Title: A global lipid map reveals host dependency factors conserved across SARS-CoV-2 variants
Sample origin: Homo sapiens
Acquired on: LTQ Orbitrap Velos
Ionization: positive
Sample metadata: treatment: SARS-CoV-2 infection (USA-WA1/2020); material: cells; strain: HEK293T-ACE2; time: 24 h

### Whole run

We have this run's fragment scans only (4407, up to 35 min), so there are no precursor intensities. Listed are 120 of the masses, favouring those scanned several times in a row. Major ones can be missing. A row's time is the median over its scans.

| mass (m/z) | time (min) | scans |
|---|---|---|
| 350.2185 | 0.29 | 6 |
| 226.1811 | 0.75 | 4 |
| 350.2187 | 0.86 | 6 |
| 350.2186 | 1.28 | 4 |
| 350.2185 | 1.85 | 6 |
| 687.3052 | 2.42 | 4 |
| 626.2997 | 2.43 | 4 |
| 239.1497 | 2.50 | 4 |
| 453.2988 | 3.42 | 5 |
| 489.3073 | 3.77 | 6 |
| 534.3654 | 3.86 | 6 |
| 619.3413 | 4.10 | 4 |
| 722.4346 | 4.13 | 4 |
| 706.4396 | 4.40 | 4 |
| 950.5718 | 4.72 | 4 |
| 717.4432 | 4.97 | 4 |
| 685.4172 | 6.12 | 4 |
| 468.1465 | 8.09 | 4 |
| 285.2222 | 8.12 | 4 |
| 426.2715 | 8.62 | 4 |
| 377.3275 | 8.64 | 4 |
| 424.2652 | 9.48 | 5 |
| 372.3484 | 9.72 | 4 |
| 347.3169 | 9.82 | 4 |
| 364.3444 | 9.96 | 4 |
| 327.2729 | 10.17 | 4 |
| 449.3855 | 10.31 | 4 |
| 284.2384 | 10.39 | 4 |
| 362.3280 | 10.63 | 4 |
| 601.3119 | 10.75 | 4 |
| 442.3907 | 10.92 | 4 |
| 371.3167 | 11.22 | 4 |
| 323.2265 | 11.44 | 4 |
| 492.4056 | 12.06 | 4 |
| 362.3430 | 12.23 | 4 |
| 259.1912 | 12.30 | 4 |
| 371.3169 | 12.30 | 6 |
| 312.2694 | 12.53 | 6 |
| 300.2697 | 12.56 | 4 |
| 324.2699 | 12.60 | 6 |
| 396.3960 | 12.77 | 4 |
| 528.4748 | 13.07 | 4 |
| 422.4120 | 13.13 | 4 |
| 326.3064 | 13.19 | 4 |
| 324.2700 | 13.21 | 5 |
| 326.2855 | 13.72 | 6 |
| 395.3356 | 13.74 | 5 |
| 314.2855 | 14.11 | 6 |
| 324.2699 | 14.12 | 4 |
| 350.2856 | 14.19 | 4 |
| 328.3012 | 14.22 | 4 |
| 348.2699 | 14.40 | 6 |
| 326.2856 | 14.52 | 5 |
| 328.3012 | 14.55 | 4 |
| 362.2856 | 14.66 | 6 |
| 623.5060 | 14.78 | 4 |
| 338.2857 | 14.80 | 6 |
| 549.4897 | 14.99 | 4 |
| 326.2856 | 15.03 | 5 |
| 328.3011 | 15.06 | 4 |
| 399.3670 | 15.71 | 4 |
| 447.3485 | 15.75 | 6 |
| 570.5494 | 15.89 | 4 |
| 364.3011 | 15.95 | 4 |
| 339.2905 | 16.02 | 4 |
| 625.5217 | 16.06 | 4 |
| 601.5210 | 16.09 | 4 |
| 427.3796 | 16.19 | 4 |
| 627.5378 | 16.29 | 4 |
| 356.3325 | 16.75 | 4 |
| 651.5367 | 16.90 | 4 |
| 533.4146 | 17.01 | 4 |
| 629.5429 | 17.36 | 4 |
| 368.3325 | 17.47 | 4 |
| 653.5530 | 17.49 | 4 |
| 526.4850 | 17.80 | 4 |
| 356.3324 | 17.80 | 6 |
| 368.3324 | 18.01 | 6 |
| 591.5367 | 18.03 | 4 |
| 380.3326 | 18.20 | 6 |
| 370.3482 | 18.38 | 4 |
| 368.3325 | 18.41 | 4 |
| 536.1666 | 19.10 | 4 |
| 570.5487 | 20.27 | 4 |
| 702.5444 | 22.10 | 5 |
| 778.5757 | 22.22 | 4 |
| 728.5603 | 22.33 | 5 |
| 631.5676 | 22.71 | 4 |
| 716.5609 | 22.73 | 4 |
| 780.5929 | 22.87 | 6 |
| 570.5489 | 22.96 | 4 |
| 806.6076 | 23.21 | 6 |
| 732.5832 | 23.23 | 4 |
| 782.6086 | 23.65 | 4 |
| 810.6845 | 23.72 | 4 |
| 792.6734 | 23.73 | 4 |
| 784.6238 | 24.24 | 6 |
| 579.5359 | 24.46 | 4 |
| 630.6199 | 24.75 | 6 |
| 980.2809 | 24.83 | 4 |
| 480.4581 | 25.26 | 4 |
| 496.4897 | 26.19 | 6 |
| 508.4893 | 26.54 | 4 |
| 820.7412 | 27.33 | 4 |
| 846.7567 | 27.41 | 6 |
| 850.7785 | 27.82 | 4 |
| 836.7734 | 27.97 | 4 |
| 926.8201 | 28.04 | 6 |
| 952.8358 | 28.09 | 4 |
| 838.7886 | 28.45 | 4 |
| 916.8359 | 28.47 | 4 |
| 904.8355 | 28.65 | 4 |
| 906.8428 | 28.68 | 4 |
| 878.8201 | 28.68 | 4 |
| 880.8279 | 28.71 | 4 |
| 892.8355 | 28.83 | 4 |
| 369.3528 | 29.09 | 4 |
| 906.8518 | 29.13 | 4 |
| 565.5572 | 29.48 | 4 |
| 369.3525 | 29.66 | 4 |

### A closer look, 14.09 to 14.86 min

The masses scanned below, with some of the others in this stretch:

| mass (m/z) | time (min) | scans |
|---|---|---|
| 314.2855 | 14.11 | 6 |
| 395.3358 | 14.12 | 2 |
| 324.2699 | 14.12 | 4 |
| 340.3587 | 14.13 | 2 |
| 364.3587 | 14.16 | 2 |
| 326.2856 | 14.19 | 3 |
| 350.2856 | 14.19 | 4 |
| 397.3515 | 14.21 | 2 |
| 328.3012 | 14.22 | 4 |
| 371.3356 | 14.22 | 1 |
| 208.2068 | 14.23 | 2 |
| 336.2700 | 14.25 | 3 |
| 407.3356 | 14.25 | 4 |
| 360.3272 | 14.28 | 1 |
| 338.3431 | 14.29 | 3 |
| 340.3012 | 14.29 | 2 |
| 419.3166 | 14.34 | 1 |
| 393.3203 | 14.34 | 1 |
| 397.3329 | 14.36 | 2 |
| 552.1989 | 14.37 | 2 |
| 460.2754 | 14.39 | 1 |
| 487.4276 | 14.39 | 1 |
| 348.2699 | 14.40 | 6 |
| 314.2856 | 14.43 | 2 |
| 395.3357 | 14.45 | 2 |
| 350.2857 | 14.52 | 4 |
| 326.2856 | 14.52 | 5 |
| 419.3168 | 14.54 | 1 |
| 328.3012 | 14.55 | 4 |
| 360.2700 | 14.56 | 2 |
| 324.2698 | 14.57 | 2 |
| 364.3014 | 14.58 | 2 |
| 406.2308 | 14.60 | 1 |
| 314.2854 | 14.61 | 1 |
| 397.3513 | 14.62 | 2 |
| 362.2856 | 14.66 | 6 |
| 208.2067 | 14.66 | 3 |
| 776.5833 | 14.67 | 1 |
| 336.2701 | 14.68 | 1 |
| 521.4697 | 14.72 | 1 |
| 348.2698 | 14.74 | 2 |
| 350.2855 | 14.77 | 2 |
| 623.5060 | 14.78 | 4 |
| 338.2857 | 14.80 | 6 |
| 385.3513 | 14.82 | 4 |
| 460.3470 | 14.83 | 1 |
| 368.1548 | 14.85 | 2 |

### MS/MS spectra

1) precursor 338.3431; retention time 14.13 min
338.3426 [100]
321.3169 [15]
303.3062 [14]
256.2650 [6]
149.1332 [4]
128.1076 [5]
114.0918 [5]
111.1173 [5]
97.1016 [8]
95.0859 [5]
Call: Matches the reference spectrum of FA 22:1 amide: C22H43NO, ion [M+H]+.
Peak assignments: 338.3426 = C22H44NO+ (precursor) | 321.3169 = C22H41O+ | 303.3062 = C22H39+ | 149.1332 = C11H17+ | 128.1076 = C7H14NO+ | 114.0918 = C6H12NO+ | 111.1173 = C8H15+ | 97.1016 = C7H13+ | 95.0859 = C7H11+

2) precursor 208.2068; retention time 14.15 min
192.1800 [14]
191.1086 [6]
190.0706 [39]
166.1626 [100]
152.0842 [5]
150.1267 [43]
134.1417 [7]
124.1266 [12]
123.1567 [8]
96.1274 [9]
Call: Ion formula probably C14H26N+. A better scan would help confirm this. Some main peaks are unassigned, so the spectrum may be mixed.

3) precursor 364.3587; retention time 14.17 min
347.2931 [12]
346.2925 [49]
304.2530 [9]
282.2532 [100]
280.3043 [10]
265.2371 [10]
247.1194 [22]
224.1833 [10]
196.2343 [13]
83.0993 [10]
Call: The ion is C24H46NO+. A better scan would help confirm this. Some main peaks are unassigned, so the spectrum may be mixed.

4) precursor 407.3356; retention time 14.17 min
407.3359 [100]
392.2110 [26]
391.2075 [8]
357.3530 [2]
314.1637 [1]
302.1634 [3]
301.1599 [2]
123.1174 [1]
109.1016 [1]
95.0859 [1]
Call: By mass alone: 123.1174 C9H15+, 109.1016 C8H13+.

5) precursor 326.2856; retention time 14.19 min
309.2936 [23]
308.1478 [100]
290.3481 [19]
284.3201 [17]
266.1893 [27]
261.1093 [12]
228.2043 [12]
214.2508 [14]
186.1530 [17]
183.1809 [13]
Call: Ion formula probably C23H36N+. A better scan would help confirm this. Some main peaks are unassigned, so the spectrum may be mixed.

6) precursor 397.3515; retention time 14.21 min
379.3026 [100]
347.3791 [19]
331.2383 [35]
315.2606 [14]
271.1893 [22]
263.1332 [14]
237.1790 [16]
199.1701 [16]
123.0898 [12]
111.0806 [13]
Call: By mass alone: 111.0806 C7H11O+.

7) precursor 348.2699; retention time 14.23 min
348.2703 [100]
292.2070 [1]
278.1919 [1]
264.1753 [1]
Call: The ion is C25H34N+.
Peak assignments: 348.2703 = C25H34N+ (precursor) | 292.2070 = C21H26N+ | 278.1919 = C20H24N+ | 264.1753 = C19H22N+

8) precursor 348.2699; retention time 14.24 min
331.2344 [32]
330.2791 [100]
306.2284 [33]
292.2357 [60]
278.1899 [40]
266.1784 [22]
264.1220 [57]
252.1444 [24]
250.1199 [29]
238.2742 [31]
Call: The ion is C25H34N+. A better scan would help confirm this. Some main peaks are unassigned, so the spectrum may be mixed.

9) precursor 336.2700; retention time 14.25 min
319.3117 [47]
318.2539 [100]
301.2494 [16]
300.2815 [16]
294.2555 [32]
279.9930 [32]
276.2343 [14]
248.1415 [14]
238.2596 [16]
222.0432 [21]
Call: The ion is C24H34N+. A better scan would help confirm this. Some main peaks are unassigned, so the spectrum may be mixed.

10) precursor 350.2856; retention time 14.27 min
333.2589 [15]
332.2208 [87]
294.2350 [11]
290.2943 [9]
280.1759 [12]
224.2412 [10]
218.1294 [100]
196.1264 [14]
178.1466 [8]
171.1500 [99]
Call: Neutral losses: NH3 to 333.2589.

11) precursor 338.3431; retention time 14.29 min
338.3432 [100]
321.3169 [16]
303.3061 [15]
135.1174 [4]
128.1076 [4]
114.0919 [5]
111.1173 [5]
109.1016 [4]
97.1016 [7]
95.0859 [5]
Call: [M+H]+ of FA 22:1 amide, C22H43NO; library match, given at the level the spectrum supports. The chain is known only by its carbons and double bonds.
Peak assignments: 338.3432 = C22H44NO+ (precursor) | 321.3169 = C22H41O+ | 303.3061 = C22H39+ | 135.1174 = C10H15+ | 128.1076 = C7H14NO+ | 114.0919 = C6H12NO+ | 111.1173 = C8H15+ | 109.1016 = C8H13+ | 97.1016 = C7H13+ | 95.0859 = C7H11+

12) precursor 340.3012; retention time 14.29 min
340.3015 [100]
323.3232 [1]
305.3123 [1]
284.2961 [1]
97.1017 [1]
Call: Ion formula probably C24H38N+. A better scan would help confirm this.

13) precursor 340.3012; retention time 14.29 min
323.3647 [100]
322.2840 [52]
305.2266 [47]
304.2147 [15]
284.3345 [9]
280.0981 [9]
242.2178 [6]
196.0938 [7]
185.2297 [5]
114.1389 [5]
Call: Ion formula probably C24H38N+. A better scan would help confirm this. Some main peaks are unassigned, so the spectrum may be mixed.

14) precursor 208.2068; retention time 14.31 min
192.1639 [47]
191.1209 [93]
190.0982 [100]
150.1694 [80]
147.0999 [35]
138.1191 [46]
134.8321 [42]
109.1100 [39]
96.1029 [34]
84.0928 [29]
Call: Ion formula probably C14H26N+. A better scan would help confirm this. Some main peaks are unassigned, so the spectrum may be mixed.

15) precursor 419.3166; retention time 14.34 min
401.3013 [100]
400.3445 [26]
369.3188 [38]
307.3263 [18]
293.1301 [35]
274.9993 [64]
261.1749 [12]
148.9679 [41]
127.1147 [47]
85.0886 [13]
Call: Ion formula probably C26H43O4+. Some main peaks are unassigned, so the spectrum may be mixed.

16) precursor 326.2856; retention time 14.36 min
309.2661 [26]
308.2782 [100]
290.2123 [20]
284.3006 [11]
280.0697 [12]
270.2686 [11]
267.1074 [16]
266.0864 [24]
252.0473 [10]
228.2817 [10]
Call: Ion formula probably C23H36N+. A better scan would help confirm this. Some main peaks are unassigned, so the spectrum may be mixed.

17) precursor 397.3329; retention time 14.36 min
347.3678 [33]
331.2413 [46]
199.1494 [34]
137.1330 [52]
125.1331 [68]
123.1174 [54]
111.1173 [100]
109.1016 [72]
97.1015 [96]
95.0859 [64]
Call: Ion formula probably C24H45O4+.
Peak assignments: 199.1494 = C15H19+ | 137.1330 = C10H17+ | 125.1331 = C9H17+ | 123.1174 = C9H15+ | 111.1173 = C8H15+ | 109.1016 = C8H13+ | 97.1015 = C7H13+ | 95.0859 = C7H11+

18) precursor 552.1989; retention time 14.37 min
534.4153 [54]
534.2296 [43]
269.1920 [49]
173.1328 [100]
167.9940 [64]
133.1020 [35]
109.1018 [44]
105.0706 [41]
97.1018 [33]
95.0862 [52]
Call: By mass alone: 173.1328 C13H17+, 133.1020 C10H13+, 109.1018 C8H13+, 105.0706 C8H9+, 97.1018 C7H13+, 95.0862 C7H11+.

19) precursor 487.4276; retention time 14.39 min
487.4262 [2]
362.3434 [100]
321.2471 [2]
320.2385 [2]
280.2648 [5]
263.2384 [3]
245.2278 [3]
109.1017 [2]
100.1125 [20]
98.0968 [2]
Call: Ion formula probably C31H55N2O2+.
Peak assignments: 487.4262 = C31H55N2O2+ (precursor) | 362.3434 = C24H44NO+ | 280.2648 = C18H34NO+ | 100.1125 = C6H14N+

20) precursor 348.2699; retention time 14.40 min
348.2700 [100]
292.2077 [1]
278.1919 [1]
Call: The ion is C25H34N+. A better scan would help confirm this.
Peak assignments: 348.2700 = C25H34N+ (precursor) | 292.2077 = C21H26N+ | 278.1919 = C20H24N+

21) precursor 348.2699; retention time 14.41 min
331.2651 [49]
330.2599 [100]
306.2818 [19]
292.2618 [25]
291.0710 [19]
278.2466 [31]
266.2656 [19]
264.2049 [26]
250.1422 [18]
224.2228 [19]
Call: The ion is C25H34N+. A better scan would help confirm this. Some main peaks are unassigned, so the spectrum may be mixed.

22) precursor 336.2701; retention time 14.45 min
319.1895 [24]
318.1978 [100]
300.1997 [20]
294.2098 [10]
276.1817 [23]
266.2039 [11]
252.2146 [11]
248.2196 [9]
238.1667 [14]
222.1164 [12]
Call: Ion formula probably C24H34N+. A better scan would help confirm this. Some main peaks are unassigned, so the spectrum may be mixed.

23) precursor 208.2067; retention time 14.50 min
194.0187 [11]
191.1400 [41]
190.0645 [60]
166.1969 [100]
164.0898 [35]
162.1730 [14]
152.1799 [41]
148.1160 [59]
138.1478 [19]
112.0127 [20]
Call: Ion formula probably C14H26N+. A better scan would help confirm this. Some main peaks are unassigned, so the spectrum may be mixed.

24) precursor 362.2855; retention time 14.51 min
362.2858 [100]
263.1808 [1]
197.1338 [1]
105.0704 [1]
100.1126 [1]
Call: The ion is C26H36N+.
Peak assignments: 362.2858 = C26H36N+ (precursor) | 263.1808 = C20H23+ | 197.1338 = C15H17+ | 105.0704 = C8H9+ | 100.1126 = C6H14N+

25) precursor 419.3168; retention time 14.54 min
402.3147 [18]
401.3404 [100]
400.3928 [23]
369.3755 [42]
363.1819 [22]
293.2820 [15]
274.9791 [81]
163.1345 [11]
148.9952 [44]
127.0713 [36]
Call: Ion formula probably C26H43O4+. Some main peaks are unassigned, so the spectrum may be mixed.

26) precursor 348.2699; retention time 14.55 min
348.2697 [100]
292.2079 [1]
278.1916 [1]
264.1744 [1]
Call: The ion is C25H34N+.
Peak assignments: 348.2697 = C25H34N+ (precursor) | 292.2079 = C21H26N+ | 278.1916 = C20H24N+

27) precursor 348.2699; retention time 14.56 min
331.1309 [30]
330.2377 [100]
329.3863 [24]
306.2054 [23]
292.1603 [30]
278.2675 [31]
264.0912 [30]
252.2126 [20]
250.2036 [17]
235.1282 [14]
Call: The ion is C25H34N+. A better scan would help confirm this. Some main peaks are unassigned, so the spectrum may be mixed.

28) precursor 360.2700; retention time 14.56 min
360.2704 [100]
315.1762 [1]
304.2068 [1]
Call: The ion is C26H34N+. A better scan would help confirm this.

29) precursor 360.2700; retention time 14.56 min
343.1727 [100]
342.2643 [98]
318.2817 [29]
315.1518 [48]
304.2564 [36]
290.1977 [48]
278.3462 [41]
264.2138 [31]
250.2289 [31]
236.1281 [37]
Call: The ion is C26H34N+. A better scan would help confirm this. Some main peaks are unassigned, so the spectrum may be mixed.

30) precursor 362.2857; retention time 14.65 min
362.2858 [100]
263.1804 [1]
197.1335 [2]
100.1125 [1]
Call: The ion is C26H36N+.
Peak assignments: 362.2858 = C26H36N+ (precursor) | 263.1804 = C20H23+ | 197.1335 = C15H17+ | 100.1125 = C6H14N+

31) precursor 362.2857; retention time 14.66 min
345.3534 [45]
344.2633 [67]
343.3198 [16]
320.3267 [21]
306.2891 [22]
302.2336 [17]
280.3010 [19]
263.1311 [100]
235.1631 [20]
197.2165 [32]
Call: The ion is C26H36N+. A better scan would help confirm this. Some main peaks are unassigned, so the spectrum may be mixed.

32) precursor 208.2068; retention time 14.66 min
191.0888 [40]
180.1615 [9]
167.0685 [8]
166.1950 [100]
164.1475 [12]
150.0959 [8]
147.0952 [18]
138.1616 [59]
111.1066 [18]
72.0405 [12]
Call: Ion formula probably C14H26N+. A better scan would help confirm this. Some main peaks are unassigned, so the spectrum may be mixed.

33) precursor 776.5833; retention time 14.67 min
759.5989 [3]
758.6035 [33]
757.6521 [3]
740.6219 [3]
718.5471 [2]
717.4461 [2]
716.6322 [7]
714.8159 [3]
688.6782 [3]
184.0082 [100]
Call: Ion formula probably C42H83NO9P+. Another ion of the same compound would help confirm this.

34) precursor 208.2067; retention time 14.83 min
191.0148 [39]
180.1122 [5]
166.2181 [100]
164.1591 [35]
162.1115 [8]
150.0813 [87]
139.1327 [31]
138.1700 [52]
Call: Ion formula probably C14H26N+. Some main peaks are unassigned, so the spectrum may be mixed.

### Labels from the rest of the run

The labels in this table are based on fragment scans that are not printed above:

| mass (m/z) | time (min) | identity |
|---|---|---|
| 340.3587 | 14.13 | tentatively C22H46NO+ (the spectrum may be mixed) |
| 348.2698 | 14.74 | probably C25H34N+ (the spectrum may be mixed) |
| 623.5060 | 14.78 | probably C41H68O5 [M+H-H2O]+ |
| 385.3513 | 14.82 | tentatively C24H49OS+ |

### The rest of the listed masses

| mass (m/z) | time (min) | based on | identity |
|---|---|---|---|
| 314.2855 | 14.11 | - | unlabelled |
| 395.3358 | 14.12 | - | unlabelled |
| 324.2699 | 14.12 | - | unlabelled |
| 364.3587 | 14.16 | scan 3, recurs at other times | probably C24H46NO+ (the spectrum may be mixed) (perhaps background, or a peak's tail) |
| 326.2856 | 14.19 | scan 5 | tentatively C23H36N+ (the spectrum may be mixed) |
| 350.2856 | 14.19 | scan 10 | unlabelled |
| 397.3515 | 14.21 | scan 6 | unlabelled |
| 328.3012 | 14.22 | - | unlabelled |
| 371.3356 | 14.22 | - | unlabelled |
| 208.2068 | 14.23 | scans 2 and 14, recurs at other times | tentatively C14H26N+ (the spectrum may be mixed) (perhaps background, or a peak's tail) |
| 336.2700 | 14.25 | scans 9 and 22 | probably C24H34N+ (the spectrum may be mixed) |
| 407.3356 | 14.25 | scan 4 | unlabelled |
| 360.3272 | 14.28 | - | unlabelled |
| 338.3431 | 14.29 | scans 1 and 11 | putatively FA 22:1 amide, C22H43NO [M+H]+, usually a lab contaminant |
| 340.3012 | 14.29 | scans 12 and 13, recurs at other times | tentatively C24H38N+ (perhaps background, or a peak's tail) |
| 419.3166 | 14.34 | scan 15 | tentatively C26H43O4+ (the spectrum may be mixed) |
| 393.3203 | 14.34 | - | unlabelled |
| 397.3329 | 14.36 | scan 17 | tentatively C24H45O4+ |
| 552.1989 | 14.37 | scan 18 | unlabelled |
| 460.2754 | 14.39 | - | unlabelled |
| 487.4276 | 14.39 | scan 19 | tentatively C31H55N2O2+ |
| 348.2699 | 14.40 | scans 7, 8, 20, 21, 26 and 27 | C25H34N+ |
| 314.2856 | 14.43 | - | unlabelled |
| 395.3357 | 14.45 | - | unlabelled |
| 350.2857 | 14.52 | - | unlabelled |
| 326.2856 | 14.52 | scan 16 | tentatively C23H36N+ (the spectrum may be mixed) |
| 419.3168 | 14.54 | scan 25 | tentatively C26H43O4+ (the spectrum may be mixed) |
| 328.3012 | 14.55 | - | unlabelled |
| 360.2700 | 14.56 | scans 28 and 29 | probably C26H34N+ |
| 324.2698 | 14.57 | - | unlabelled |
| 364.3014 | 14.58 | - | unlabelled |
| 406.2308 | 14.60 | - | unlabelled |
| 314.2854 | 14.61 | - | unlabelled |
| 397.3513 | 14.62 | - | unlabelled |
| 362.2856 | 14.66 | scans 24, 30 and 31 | C26H36N+ |
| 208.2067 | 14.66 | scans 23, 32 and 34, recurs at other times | tentatively C14H26N+ (the spectrum may be mixed) (perhaps background, or a peak's tail) |
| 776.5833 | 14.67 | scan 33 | tentatively C42H83NO9P+ |
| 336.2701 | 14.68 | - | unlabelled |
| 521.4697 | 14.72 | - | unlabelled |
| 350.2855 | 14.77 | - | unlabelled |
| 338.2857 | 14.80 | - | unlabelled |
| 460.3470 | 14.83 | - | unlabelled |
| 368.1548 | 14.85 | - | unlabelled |